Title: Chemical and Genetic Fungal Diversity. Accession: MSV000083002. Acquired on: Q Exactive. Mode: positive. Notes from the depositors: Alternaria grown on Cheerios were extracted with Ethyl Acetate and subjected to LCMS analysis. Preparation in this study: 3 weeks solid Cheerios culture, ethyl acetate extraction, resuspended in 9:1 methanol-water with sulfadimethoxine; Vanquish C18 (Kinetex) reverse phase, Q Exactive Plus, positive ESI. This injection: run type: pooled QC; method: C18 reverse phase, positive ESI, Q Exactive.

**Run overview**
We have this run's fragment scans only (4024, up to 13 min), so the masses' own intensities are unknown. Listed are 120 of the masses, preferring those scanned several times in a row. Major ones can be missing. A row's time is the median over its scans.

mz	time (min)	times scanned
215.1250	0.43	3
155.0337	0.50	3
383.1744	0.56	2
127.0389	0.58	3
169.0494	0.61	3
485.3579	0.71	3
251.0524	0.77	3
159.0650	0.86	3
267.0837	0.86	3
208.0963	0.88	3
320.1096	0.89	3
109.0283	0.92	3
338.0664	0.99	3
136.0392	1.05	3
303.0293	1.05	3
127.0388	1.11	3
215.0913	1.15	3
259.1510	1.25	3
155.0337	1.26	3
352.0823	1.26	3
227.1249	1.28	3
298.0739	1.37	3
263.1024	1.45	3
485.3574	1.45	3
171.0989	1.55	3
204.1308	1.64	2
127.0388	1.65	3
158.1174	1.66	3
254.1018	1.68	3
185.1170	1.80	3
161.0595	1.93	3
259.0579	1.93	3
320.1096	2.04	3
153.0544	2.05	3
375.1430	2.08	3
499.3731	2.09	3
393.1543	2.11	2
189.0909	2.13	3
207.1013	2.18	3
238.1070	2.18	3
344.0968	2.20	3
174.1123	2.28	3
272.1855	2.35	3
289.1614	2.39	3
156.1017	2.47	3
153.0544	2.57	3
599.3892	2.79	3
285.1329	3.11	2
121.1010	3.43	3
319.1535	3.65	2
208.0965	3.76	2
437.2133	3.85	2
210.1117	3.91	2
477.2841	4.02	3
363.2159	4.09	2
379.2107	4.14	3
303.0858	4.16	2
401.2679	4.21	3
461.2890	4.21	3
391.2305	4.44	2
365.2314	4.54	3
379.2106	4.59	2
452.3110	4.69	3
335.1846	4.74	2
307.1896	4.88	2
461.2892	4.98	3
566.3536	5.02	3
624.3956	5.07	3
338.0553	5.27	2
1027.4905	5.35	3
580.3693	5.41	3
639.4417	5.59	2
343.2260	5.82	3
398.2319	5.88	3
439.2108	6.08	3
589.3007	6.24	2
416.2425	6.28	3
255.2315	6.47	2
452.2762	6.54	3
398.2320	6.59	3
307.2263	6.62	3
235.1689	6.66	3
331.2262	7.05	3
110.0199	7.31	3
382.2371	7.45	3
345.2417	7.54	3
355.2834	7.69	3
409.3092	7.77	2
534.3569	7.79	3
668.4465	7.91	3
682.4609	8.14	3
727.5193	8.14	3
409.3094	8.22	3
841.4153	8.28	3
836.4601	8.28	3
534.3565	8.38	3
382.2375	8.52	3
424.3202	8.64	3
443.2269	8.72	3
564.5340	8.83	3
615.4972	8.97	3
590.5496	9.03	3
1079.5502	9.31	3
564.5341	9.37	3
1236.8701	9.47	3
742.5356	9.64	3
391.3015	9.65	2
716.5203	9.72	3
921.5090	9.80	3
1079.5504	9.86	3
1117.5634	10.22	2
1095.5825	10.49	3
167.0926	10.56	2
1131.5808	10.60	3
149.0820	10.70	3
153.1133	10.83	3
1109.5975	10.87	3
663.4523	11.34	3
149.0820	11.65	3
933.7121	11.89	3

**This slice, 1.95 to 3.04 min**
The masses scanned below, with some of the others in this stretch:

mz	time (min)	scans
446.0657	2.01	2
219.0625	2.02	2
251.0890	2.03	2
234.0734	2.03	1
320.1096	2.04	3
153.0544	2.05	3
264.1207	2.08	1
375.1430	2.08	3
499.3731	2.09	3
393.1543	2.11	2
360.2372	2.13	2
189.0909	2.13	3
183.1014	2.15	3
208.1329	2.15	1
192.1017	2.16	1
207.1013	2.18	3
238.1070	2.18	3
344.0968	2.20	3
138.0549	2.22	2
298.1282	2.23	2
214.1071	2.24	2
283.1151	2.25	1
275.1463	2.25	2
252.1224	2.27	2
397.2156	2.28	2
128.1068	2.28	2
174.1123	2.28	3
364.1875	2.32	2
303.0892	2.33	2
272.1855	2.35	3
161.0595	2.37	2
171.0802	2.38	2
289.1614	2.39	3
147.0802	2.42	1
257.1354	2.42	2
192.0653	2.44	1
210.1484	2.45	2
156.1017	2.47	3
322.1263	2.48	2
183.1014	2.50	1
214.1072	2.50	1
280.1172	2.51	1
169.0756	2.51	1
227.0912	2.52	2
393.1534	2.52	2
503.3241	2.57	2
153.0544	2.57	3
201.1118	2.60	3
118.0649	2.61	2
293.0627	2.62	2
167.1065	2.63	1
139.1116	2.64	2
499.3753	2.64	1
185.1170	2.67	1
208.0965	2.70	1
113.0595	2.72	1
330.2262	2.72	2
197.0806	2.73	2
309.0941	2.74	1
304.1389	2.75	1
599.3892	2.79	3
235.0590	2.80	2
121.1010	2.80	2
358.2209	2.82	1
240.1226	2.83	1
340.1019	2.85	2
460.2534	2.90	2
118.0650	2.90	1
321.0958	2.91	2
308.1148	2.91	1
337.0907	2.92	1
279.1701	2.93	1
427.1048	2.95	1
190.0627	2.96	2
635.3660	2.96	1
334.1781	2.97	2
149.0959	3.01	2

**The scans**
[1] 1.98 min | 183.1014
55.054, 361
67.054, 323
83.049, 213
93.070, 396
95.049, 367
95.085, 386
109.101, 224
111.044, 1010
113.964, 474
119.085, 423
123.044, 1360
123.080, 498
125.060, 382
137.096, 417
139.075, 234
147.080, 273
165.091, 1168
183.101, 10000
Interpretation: Composition C10H15O3+; not identified further.
Annotated peaks:
- 55.054 C4H7+
- 67.054 C5H7+
- 83.049 C5H7O+
- 93.070 C7H9+ (C3H6O3 lost)
- 95.049 C6H7O+ (C4H8O2 lost)
- 95.085 C7H11+ (C3H4O3 lost)
- 109.101 C8H13+ (C2H2O3 lost)
- 111.044 C6H7O2+ (C4H8O lost)
- 119.085 C9H11+ (CH2O2 + H2O lost)
- 123.044 C7H7O2+ (C3H8O lost)
- 123.080 C8H11O+ (C2H4O2 lost)
- 125.060 C7H9O2+ (C3H6O lost)
- 137.096 C9H13O+ (CH2O2 lost)
- 139.075 C8H11O2+ (C2H4O lost)
- 147.080 C10H11O+ (2 H2O lost)
- 165.091 C10H13O2+ (H2O lost)
- 183.101 precursor

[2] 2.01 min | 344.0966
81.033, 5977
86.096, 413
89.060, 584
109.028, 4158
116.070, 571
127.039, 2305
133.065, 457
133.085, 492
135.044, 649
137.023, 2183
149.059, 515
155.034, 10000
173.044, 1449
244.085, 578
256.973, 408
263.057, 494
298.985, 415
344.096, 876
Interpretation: C14H18NO9+; most likely C14H14O9 as [M+NH4]+. No structure assigned.
Annotated peaks:
- 81.033 C5H5O+
- 89.060 C4H9O2+
- 109.028 C6H5O2+
- 127.039 C6H7O3+
- 133.065 C9H9O+
- 133.085 C6H13O3+
- 135.044 C8H7O2+
- 137.023 C7H5O3+
- 149.059 C9H9O2+
- 155.034 C7H7O4+
- 173.044 C7H9O5+
- 344.096 precursor

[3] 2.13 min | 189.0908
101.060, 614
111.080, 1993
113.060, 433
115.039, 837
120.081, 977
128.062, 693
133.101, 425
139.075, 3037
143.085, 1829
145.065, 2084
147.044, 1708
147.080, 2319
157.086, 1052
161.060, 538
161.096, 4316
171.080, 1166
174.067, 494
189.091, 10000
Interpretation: Formula only (level 4): ion C12H13O2+; adduct uncertain.
Annotated peaks:
- 101.060 C5H9O2+ (C7H4 lost)
- 113.060 C6H9O2+ (C6H4 lost)
- 128.062 C10H8+•
- 133.101 C10H13+ (C2O2 lost)
- 139.075 C8H11O2+ (C4H2 lost)
- 143.085 C11H11+ (CH2O2 lost)
- 145.065 C10H9O+ (C2H4O lost)
- 147.044 C9H7O2+ (C3H6 lost)
- 147.080 C10H11O+ (C2H2O lost)
- 161.060 C10H9O2+ (C2H4 lost)
- 161.096 C11H13O+ (CO lost)
- 171.080 C12H11O+ (H2O lost)
- 174.067 C11H10O2+•
- 189.091 precursor

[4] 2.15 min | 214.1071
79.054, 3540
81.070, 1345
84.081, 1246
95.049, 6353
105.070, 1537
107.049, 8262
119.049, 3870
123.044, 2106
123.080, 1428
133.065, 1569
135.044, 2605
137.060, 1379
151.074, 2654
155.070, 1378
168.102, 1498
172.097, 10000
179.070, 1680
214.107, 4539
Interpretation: Composition C10H16NO4+; not identified further.
Annotated peaks:
- 79.054 C6H7+
- 81.070 C6H9+
- 95.049 C6H7O+
- 105.070 C8H9+
- 107.049 C7H7O+
- 119.049 C8H7O+
- 123.044 C7H7O2+ (C3H9NO2 lost)
- 123.080 C8H11O+ (C2H5NO3 lost)
- 133.065 C9H9O+
- 135.044 C8H7O2+
- 137.060 C8H9O2+ (C2H7NO2 lost)
- 155.070 C8H11O3+ (C2H5NO lost)
- 168.102 C9H14NO2+ (CH2O2 lost)
- 172.097 C8H14NO3+ (C2H2O lost)
- 179.070 C10H11O3+ (H2O + NH3 lost)
- 214.107 precursor

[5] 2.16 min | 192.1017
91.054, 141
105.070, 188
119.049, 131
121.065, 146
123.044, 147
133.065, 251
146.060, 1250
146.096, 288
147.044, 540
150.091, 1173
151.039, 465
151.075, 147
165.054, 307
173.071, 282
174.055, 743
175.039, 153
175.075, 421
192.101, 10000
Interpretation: Composition C11H14NO2+; not identified further.
Annotated peaks:
- 91.054 C7H7+
- 105.070 C8H9+ (C3H5NO2 lost)
- 119.049 C8H7O+ (C3H7NO lost)
- 121.065 C8H9O+ (C3H5NO lost)
- 123.044 C7H7O2+ (C4H7N lost)
- 133.065 C9H9O+ (C2H5NO lost)
- 146.060 C9H8NO+ (C2H6O lost)
- 146.096 C10H12N+ (CH2O2 lost)
- 147.044 C9H7O2+ (C2H7N lost)
- 150.091 C9H12NO+ (C2H2O lost)
- 151.075 C9H11O2+ (C2H3N lost)
- 175.075 C11H11O2+ (NH3 lost)
- 192.101 precursor

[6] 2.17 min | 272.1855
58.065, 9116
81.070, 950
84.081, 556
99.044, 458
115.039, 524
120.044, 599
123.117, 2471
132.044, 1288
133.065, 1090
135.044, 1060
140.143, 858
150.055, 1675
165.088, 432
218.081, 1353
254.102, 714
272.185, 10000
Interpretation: C14H26NO4+; most likely C14H25NO4 as [M+H]+. No structure assigned.
Candidates for C14H25NO4 [M+H]+, with the chance of each:
- CC1(C)CC(OC(=O)CCCC(=O)O)CC(C)(C)N1 (0.19)
- COC(=O)CCC(=O)OC1CC(C)(C)NC(C)(C)C1 (0.19)
- CC(CC(=O)OC1CC(C)(C)NC(C)(C)C1)C(=O)O (0.04)
- something else (0.58)
Annotated peaks:
- 58.065 C3H8N+
- 81.070 C6H9+
- 84.081 C5H10N+
- 99.044 C5H7O2+
- 115.039 C5H7O3+
- 120.044 C7H6NO+
- 123.117 C9H15+
- 132.044 C8H6NO+
- 133.065 C9H9O+
- 135.044 C8H7O2+
- 140.143 C9H18N+
- 272.185 precursor

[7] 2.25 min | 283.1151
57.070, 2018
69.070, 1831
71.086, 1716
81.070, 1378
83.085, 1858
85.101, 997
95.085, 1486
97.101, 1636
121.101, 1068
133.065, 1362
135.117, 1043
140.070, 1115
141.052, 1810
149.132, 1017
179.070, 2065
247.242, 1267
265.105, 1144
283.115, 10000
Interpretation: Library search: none. No formula scored well. Neutral losses: H2O to 265.105. By mass alone: 140.070 C7H10NO2+, 121.101 C9H13+, 97.101 C7H13+, 95.085 C7H11+, 85.101 C6H13+, 83.085 C6H11+, 81.070 C6H9+, 71.086 C5H11+, 69.070 C5H9+, 57.070 C4H9+.

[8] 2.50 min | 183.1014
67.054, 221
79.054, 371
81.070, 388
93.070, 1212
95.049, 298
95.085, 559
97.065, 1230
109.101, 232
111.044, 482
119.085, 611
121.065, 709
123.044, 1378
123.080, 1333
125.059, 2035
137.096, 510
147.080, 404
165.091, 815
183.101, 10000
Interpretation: Composition C10H15O3+; not identified further.
Annotated peaks:
- 67.054 C5H7+
- 79.054 C6H7+
- 81.070 C6H9+
- 93.070 C7H9+ (C3H6O3 lost)
- 95.049 C6H7O+ (C4H8O2 lost)
- 95.085 C7H11+ (C3H4O3 lost)
- 97.065 C6H9O+ (C4H6O2 lost)
- 109.101 C8H13+ (C2H2O3 lost)
- 111.044 C6H7O2+ (C4H8O lost)
- 119.085 C9H11+ (CH2O2 + H2O lost)
- 121.065 C8H9O+ (C2H6O2 lost)
- 123.044 C7H7O2+ (C3H8O lost)
- 123.080 C8H11O+ (C2H4O2 lost)
- 125.059 C7H9O2+ (C3H6O lost)
- 137.096 C9H13O+ (CH2O2 lost)
- 147.080 C10H11O+ (2 H2O lost)
- 165.091 C10H13O2+ (H2O lost)
- 183.101 precursor

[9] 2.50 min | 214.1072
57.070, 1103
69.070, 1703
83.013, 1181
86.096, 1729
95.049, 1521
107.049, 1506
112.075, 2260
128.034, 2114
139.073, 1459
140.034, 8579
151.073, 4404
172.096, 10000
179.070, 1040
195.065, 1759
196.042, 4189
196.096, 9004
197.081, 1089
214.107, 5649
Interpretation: Composition C10H16NO4+; not identified further.
Annotated peaks:
- 57.070 C4H9+
- 69.070 C5H9+
- 83.013 C4H3O2+
- 86.096 C5H12N+
- 95.049 C6H7O+
- 107.049 C7H7O+
- 112.075 C6H10NO+
- 128.034 C5H6NO3+ (C5H10O lost)
- 140.034 C6H6NO3+ (C4H10O lost)
- 172.096 C8H14NO3+ (C2H2O lost)
- 179.070 C10H11O3+ (H2O + NH3 lost)
- 196.096 C10H14NO3+ (H2O lost)
- 197.081 C10H13O4+ (NH3 lost)
- 214.107 precursor

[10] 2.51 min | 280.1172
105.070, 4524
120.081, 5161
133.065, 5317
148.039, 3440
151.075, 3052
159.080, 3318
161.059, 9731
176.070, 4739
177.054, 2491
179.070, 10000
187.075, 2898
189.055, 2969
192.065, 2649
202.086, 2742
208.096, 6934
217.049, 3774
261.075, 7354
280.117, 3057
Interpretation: Composition C14H18NO5+; not identified further.
Candidates, with the chance of each:
- C=C1C(O)C2(C(=O)N1OC)C(=CCC)C=CC(=O)C2O as [M+H]+ (0.32)
- CCC=C1C=CC(=O)C(O)C12C(=O)N(OC)C1(C)OC21 as [M+H]+ (0.08)
- CC=CC1C=CC(=O)C(O)C12C(=O)N(OC)C(C)(O)C2O as [M+H-H2O]+ (0.04)
- something else (0.56)
Annotated peaks:
- 105.070 C8H9+
- 120.081 C8H10N+
- 133.065 C9H9O+
- 148.039 C8H6NO2+
- 151.075 C9H11O2+
- 159.080 C11H11O+
- 161.059 C10H9O2+
- 176.070 C10H10NO2+
- 177.054 C10H9O3+
- 179.070 C10H11O3+
- 187.075 C12H11O2+ (C2H7NO3 lost)
- 189.055 C11H9O3+ (C3H9NO2 lost)
- 192.065 C10H10NO3+ (C4H8O2 lost)
- 202.086 C12H12NO2+ (C2H6O3 lost)
- 208.096 C11H14NO3+ (C3H4O2 lost)
- 217.049 C12H9O4+
- 280.117 precursor

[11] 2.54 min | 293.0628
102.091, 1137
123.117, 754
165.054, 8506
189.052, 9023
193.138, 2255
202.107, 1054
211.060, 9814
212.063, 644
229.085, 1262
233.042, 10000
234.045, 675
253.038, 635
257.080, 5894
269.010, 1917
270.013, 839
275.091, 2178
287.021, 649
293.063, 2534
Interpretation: C12H14NaO7+; most likely C12H14O7 as [M+Na]+. No structure assigned.
Annotated peaks:
- 165.054 C9H9O3+
- 189.052 C9H10NaO3+
- 211.060 C10H11O5+ (C2H3NaO2 lost)
- 233.042 C10H10NaO5+ (C2H4O2 lost)
- 293.063 precursor

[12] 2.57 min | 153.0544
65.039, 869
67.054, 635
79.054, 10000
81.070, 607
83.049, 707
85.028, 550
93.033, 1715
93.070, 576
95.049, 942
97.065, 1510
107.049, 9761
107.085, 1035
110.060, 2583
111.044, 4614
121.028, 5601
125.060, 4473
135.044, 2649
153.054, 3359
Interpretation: Composition C8H9O3+; not identified further.
Annotated peaks:
- 65.039 C5H5+ (C3H4O3 lost)
- 67.054 C5H7+ (C3H2O3 lost)
- 79.054 C6H7+ (C2H2O3 lost)
- 81.070 C6H9+ (C2O3 lost)
- 83.049 C5H7O+ (C3H2O2 lost)
- 85.028 C4H5O2+ (C4H4O lost)
- 93.033 C6H5O+ (C2H4O2 lost)
- 95.049 C6H7O+ (C2H2O2 lost)
- 97.065 C6H9O+ (C2O2 lost)
- 107.049 C7H7O+ (CH2O2 lost)
- 111.044 C6H7O2+ (C2H2O lost)
- 121.028 C7H5O2+ (CH4O lost)
- 125.060 C7H9O2+ (CO lost)
- 135.044 C8H7O2+ (H2O lost)
- 153.054 precursor

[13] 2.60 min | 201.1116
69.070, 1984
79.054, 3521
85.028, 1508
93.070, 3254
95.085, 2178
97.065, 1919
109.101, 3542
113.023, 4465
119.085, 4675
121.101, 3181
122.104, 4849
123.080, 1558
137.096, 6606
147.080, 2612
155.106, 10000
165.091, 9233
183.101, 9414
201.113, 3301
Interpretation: Composition C10H17O4+; not identified further.
Annotated peaks:
- 69.070 C5H9+
- 79.054 C6H7+
- 85.028 C4H5O2+
- 93.070 C7H9+
- 95.085 C7H11+
- 97.065 C6H9O+
- 109.101 C8H13+ (C2H4O4 lost)
- 113.023 C5H5O3+ (C5H12O lost)
- 119.085 C9H11+
- 121.101 C9H13+ (CH4O4 lost)
- 123.080 C8H11O+ (C2H6O3 lost)
- 137.096 C9H13O+ (CH2O2 + H2O lost)
- 147.080 C10H11O+ (3 H2O lost)
- 155.106 C9H15O2+ (CH2O2 lost)
- 165.091 C10H13O2+ (2 H2O lost)
- 183.101 C10H15O3+ (H2O lost)
- 201.113 precursor

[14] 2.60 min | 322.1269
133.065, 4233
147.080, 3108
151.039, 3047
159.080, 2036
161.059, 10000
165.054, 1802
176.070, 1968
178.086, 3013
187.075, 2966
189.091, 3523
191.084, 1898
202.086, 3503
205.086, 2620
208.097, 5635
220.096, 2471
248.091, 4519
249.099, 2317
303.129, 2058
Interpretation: Composition C16H20NO6+; not identified further.
Annotated peaks:
- 133.065 C9H9O+
- 147.080 C10H11O+
- 151.039 C8H7O3+
- 159.080 C11H11O+
- 161.059 C10H9O2+
- 165.054 C9H9O3+
- 176.070 C10H10NO2+
- 178.086 C10H12NO2+
- 187.075 C12H11O2+
- 189.091 C12H13O2+
- 202.086 C12H12NO2+
- 205.086 C12H13O3+
- 208.097 C11H14NO3+
- 220.096 C12H14NO3+
- 248.091 C13H14NO4+ (C3H6O2 lost)
- 249.099 C13H15NO4+•

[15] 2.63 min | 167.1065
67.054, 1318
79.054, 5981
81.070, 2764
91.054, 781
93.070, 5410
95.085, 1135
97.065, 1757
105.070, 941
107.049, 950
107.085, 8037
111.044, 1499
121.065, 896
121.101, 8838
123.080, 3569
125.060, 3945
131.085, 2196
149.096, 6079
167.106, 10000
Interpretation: Composition C10H15O2+; not identified further.
Annotated peaks:
- 67.054 C5H7+
- 79.054 C6H7+ (C4H8O2 lost)
- 81.070 C6H9+ (C4H6O2 lost)
- 91.054 C7H7+ (C3H8O2 lost)
- 93.070 C7H9+ (C3H6O2 lost)
- 95.085 C7H11+ (C3H4O2 lost)
- 97.065 C6H9O+ (C4H6O lost)
- 105.070 C8H9+ (C2H6O2 lost)
- 107.049 C7H7O+ (C3H8O lost)
- 107.085 C8H11+ (C2H4O2 lost)
- 111.044 C6H7O2+ (C4H8 lost)
- 121.065 C8H9O+ (C2H6O lost)
- 121.101 C9H13+ (CH2O2 lost)
- 123.080 C8H11O+ (C2H4O lost)
- 125.060 C7H9O2+ (C3H6 lost)
- 131.085 C10H11+ (2 H2O lost)
- 149.096 C10H13O+ (H2O lost)
- 167.106 precursor

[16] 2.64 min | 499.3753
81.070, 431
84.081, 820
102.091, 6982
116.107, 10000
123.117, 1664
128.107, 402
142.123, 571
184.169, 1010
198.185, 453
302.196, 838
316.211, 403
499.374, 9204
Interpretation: C27H51N2O6+; most likely C27H50N2O6 as [M+H]+. No structure assigned.
Annotated peaks:
- 81.070 C6H9+
- 84.081 C5H10N+
- 102.091 C5H12NO+
- 116.107 C6H14NO+
- 123.117 C9H15+
- 128.107 C7H14NO+
- 142.123 C8H16NO+
- 184.169 C11H22NO+
- 198.185 C12H24NO+
- 302.196 C15H28NO5+
- 316.211 C16H30NO5+
- 499.374 precursor

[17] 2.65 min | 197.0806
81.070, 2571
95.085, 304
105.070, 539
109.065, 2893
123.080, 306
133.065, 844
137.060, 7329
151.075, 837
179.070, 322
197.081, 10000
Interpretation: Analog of Terrein (CCCC1CC(=O)C(=O)C1=O); mass difference +42.0106, +C2H2O. Likely C10H12O4, observed as [M+H]+. Suggests an acetyl group added. The link is tentative.
Annotated peaks:
- 81.070 C6H9+
- 109.065 C7H9O+ (C3H4O3 lost)
- 123.080 C8H11O+ (C2H2O3 lost)
- 133.065 C9H9O+ (CH2O2 + H2O lost)
- 137.060 C8H9O2+ (C2H4O2 lost)
- 151.075 C9H11O2+ (CH2O2 lost)
- 179.070 C10H11O3+ (H2O lost)
- 197.081 precursor

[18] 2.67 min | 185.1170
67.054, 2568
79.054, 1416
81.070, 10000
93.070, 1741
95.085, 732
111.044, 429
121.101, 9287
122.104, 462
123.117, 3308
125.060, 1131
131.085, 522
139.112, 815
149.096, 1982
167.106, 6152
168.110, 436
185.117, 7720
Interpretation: Composition C10H17O3+; not identified further.
Annotated peaks:
- 67.054 C5H7+
- 79.054 C6H7+
- 81.070 C6H9+
- 93.070 C7H9+ (C3H8O3 lost)
- 95.085 C7H11+ (C3H6O3 lost)
- 111.044 C6H7O2+ (C4H10O lost)
- 121.101 C9H13+ (CH2O2 + H2O lost)
- 123.117 C9H15+ (CH2O3 lost)
- 125.060 C7H9O2+ (C3H8O lost)
- 131.085 C10H11+ (3 H2O lost)
- 139.112 C9H15O+ (CH2O2 lost)
- 149.096 C10H13O+ (2 H2O lost)
- 167.106 C10H15O2+ (H2O lost)
- 185.117 precursor

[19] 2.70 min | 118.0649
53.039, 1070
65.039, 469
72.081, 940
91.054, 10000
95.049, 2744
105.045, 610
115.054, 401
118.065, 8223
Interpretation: Composition C8H8N+; not identified further.
Annotated peaks:
- 53.039 C4H5+ (C4H3N lost)
- 65.039 C5H5+ (C3H3N lost)
- 91.054 C7H7+ (HCN lost)

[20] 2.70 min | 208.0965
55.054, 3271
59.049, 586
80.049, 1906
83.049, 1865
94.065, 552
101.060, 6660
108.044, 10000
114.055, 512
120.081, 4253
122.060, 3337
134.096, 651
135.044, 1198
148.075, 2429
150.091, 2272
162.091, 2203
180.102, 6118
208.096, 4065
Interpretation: Composition C11H14NO3+; not identified further.
Annotated peaks:
- 55.054 C4H7+
- 59.049 C3H7O+
- 80.049 C5H6N+
- 83.049 C5H7O+
- 94.065 C6H8N+
- 101.060 C5H9O2+
- 108.044 C6H6NO+
- 114.055 C5H8NO2+ (C6H6O lost)
- 120.081 C8H10N+ (C3H4O3 lost)
- 122.060 C7H8NO+ (C4H6O2 lost)
- 134.096 C9H12N+ (C2H2O3 lost)
- 135.044 C8H7O2+ (C3H7NO lost)
- 148.075 C9H10NO+ (C2H4O2 lost)
- 150.091 C9H12NO+ (C2H2O2 lost)
- 162.091 C10H12NO+ (CH2O2 lost)
- 180.102 C10H14NO2+ (CO lost)
- 208.096 precursor

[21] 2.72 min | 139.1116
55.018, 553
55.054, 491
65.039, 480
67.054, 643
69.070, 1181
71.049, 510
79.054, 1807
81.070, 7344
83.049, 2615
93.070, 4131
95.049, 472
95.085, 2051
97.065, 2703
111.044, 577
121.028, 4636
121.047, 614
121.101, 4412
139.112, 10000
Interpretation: Composition C9H15O+; not identified further.
Annotated peaks:
- 55.018 C3H3O+ (C6H12 lost)
- 55.054 C4H7+ (C5H8O lost)
- 65.039 C5H5+ (C4H10O lost)
- 67.054 C5H7+ (C4H8O lost)
- 69.070 C5H9+ (C4H6O lost)
- 71.049 C4H7O+ (C5H8 lost)
- 79.054 C6H7+ (C3H8O lost)
- 81.070 C6H9+ (C3H6O lost)
- 83.049 C5H7O+ (C4H8 lost)
- 93.070 C7H9+ (C2H6O lost)
- 95.049 C6H7O+ (C3H8 lost)
- 95.085 C7H11+ (C2H4O lost)
- 97.065 C6H9O+ (C3H6 lost)
- 121.101 C9H13+ (H2O lost)
- 139.112 precursor

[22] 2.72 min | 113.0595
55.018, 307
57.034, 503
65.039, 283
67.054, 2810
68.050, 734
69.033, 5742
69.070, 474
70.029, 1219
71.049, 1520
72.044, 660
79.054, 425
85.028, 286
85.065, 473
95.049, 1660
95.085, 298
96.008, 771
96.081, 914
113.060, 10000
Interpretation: Composition C6H9O2+; not identified further.
Annotated peaks:
- 55.018 C3H3O+ (C3H6O lost)
- 57.034 C3H5O+ (C3H4O lost)
- 65.039 C5H5+ (CH4O2 lost)
- 67.054 C5H7+ (CH2O2 lost)
- 69.033 C4H5O+ (C2H4O lost)
- 69.070 C5H9+ (CO2 lost)
- 71.049 C4H7O+ (C2H2O lost)
- 85.028 C4H5O2+ (C2H4 lost)
- 85.065 C5H9O+ (CO lost)
- 95.049 C6H7O+ (H2O lost)
- 113.060 precursor

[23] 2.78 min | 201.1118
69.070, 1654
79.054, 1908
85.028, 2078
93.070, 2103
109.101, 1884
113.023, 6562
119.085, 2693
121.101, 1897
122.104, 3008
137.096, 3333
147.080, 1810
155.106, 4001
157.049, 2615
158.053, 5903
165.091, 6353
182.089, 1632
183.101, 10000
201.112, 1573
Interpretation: Composition C10H17O4+; not identified further.
Annotated peaks:
- 69.070 C5H9+
- 79.054 C6H7+
- 85.028 C4H5O2+
- 93.070 C7H9+
- 109.101 C8H13+ (C2H4O4 lost)
- 113.023 C5H5O3+ (C5H12O lost)
- 119.085 C9H11+
- 121.101 C9H13+ (CH4O4 lost)
- 137.096 C9H13O+ (CH2O2 + H2O lost)
- 147.080 C10H11O+ (3 H2O lost)
- 155.106 C9H15O2+ (CH2O2 lost)
- 157.049 C7H9O4+ (C3H8 lost)
- 165.091 C10H13O2+ (2 H2O lost)
- 183.101 C10H15O3+ (H2O lost)
- 201.112 precursor

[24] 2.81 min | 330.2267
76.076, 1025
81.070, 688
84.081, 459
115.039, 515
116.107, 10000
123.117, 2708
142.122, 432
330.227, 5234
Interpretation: C17H32NO5+; most likely C17H31NO5 as [M+H]+. No structure assigned.
Candidates for C17H31NO5 [M+H]+, with the chance of each:
- COCCN1C(C)(C)CC(OC(=O)CCCC(=O)O)CC1(C)C (in silico) (0.09)
- COCCN1C(C)(C)CC(OC(=O)CCC(=O)OC)CC1(C)C (in silico) (0.06)
- something else (0.85)
Annotated peaks:
- 76.076 C3H10NO+
- 81.070 C6H9+
- 84.081 C5H10N+
- 115.039 C5H7O3+
- 116.107 C6H14NO+
- 123.117 C9H15+
- 142.122 C8H16NO+
- 330.227 precursor

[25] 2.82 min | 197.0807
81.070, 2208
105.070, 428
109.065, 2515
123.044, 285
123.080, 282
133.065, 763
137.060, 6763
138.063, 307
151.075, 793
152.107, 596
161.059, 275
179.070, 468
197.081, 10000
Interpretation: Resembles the [M+H]+ spectrum of Terrein (CCCC1CC(=O)C(=O)C1=O, m/z 155.0703); the precursor differs by +C2H2O. That gives C10H12O4 ([M+H]+). Most simply an acetyl group added, position undetermined. The scaffold is a hypothesis.
Annotated peaks:
- 81.070 C6H9+
- 109.065 C7H9O+ (C3H4O3 lost)
- 123.080 C8H11O+ (C2H2O3 lost)
- 133.065 C9H9O+ (CH2O2 + H2O lost)
- 137.060 C8H9O2+ (C2H4O2 lost)
- 151.075 C9H11O2+ (CH2O2 lost)
- 161.059 C10H9O2+ (2 H2O lost)
- 179.070 C10H11O3+ (H2O lost)
- 197.081 precursor

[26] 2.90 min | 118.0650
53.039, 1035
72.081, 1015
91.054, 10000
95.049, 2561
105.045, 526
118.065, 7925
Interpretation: Composition C8H8N+; not identified further. May be an in-source fragment.
Annotated peaks:
- 53.039 C4H5+ (C4H3N lost)
- 91.054 C7H7+ (HCN lost)
- 118.065 precursor

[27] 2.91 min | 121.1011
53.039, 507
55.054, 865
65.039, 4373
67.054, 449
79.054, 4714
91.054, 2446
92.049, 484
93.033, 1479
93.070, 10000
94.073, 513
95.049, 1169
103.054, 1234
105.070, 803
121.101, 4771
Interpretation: Composition C9H13+; not identified further.
Annotated peaks:
- 53.039 C4H5+ (C5H8 lost)
- 55.054 C4H7+ (C5H6 lost)
- 65.039 C5H5+ (C4H8 lost)
- 67.054 C5H7+ (C4H6 lost)
- 79.054 C6H7+ (C3H6 lost)
- 91.054 C7H7+ (C2H6 lost)
- 93.070 C7H9+ (C2H4 lost)
- 105.070 C8H9+ (CH4 lost)
- 121.101 precursor

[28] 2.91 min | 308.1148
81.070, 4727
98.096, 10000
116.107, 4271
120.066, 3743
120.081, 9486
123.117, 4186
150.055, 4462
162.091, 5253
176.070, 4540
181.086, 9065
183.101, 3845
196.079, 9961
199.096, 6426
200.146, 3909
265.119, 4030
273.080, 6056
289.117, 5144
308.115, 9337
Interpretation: Tentative composition C12H22NO6S+. A better scan would help confirm this.
Annotated peaks:
- 81.070 C6H9+
- 123.117 C9H15+
- 150.055 C8H8NO2+
- 162.091 C10H12NO+
- 176.070 C10H10NO2+
- 181.086 C10H13O3+
- 183.101 C10H15O3+
- 196.079 C10H14NOS+
- 199.096 C10H15O4+
- 273.080 C12H17O5S+ (H2O + NH3 lost)
- 308.115 precursor

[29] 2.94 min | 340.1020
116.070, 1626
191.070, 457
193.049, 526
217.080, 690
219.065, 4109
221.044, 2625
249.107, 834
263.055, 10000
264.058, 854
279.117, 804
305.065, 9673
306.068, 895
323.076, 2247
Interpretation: Composition C15H18NO8+; not identified further.
Annotated peaks:
- 191.070 C11H11O3+
- 193.049 C10H9O4+
- 219.065 C12H11O4+
- 221.044 C11H9O5+
- 263.055 C13H11O6+ (C2H7NO2 lost)
- 305.065 C15H13O7+ (H2O + NH3 lost)
- 323.076 C15H15O8+ (NH3 lost)

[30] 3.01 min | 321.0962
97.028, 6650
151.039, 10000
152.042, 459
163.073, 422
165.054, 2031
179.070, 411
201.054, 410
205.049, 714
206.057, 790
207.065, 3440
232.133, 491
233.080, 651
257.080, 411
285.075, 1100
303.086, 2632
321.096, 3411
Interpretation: C16H17O7+; most likely C16H16O7 as [M+H]+. No structure assigned.
Annotated peaks:
- 97.028 C5H5O2+
- 151.039 C8H7O3+
- 165.054 C9H9O3+
- 179.070 C10H11O3+
- 201.054 C12H9O3+
- 205.049 C11H9O4+
- 207.065 C11H11O4+
- 233.080 C13H13O4+ (C3H4O3 lost)
- 257.080 C15H13O4+ (CH2O2 + H2O lost)
- 285.075 C16H13O5+ (2 H2O lost)
- 303.086 C16H15O6+ (H2O lost)
- 321.096 precursor

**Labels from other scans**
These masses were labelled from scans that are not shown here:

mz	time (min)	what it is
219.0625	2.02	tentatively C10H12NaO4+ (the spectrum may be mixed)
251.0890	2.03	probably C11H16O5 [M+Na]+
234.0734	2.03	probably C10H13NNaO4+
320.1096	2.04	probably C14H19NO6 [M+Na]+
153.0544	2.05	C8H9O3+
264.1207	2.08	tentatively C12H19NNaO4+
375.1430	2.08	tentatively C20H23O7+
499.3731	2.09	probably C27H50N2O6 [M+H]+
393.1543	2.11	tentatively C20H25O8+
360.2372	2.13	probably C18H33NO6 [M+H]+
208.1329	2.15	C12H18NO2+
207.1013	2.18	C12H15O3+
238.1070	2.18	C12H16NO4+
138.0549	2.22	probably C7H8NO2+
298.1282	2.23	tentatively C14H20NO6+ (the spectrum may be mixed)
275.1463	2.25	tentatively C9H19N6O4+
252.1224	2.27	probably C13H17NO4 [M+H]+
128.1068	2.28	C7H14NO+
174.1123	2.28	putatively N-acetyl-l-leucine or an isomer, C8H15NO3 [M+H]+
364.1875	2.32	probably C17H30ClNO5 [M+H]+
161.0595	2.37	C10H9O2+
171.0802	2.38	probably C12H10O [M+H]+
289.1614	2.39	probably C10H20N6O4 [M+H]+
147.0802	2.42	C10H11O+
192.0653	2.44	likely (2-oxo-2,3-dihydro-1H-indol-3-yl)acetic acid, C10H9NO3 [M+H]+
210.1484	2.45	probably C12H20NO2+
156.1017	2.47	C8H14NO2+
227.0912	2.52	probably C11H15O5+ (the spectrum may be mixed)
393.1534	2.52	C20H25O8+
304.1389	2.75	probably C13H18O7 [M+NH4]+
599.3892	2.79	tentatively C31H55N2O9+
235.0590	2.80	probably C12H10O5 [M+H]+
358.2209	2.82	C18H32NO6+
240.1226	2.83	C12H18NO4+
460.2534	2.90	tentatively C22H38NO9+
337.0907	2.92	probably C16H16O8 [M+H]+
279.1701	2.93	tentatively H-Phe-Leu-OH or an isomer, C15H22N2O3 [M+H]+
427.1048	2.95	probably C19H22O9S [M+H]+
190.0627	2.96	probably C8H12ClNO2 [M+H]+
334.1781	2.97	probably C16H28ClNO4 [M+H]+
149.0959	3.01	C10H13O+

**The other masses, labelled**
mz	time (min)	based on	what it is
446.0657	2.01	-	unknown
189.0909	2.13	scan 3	C12H13O2+
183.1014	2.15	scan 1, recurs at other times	C10H15O3+ (perhaps background, or a peak's tail)
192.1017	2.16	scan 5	C11H14NO2+
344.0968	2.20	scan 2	probably C14H14O9 [M+NH4]+
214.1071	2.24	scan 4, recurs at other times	C10H16NO4+ (perhaps background, or a peak's tail)
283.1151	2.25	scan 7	unknown
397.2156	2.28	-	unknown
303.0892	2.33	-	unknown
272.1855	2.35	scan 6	probably C14H25NO4 [M+H]+
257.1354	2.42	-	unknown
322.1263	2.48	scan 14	C16H20NO6+
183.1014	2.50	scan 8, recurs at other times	C10H15O3+ (perhaps background, or a peak's tail)
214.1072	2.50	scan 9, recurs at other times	C10H16NO4+ (perhaps background, or a peak's tail)
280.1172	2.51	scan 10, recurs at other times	C14H18NO5+ (perhaps background, or a peak's tail)
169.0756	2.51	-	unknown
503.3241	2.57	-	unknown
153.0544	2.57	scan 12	C8H9O3+
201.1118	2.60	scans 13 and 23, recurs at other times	C10H17O4+ (perhaps background, or a peak's tail)
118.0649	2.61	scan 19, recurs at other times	C8H8N+ (perhaps background, or a peak's tail)
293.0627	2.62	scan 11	probably C12H14O7 [M+Na]+
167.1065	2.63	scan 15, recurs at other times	C10H15O2+ (perhaps background, or a peak's tail)
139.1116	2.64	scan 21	C9H15O+
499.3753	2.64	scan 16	probably C27H50N2O6 [M+H]+
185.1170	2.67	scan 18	C10H17O3+
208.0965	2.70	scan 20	C11H14NO3+
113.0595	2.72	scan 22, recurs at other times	C6H9O2+ (perhaps background, or a peak's tail)
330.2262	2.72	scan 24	probably C17H31NO5 [M+H]+
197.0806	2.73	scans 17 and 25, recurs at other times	probably C10H12O4 [M+H]+ (perhaps background, or a peak's tail)
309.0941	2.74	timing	probably [M+Na]+ of the molecule that gives 304.1389 (C13H18O7)
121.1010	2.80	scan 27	C9H13+
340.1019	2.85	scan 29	C15H18NO8+
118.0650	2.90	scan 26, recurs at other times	C8H8N+ (perhaps background, or a peak's tail)
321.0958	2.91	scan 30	probably C16H16O7 [M+H]+
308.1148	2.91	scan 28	tentatively C12H22NO6S+
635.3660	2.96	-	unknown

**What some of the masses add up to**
- At 2.75 min, 2 masses probably come from one molecule, C13H18O7: 304.1389 [M+NH4]+ and 309.0941 [M+Na]+.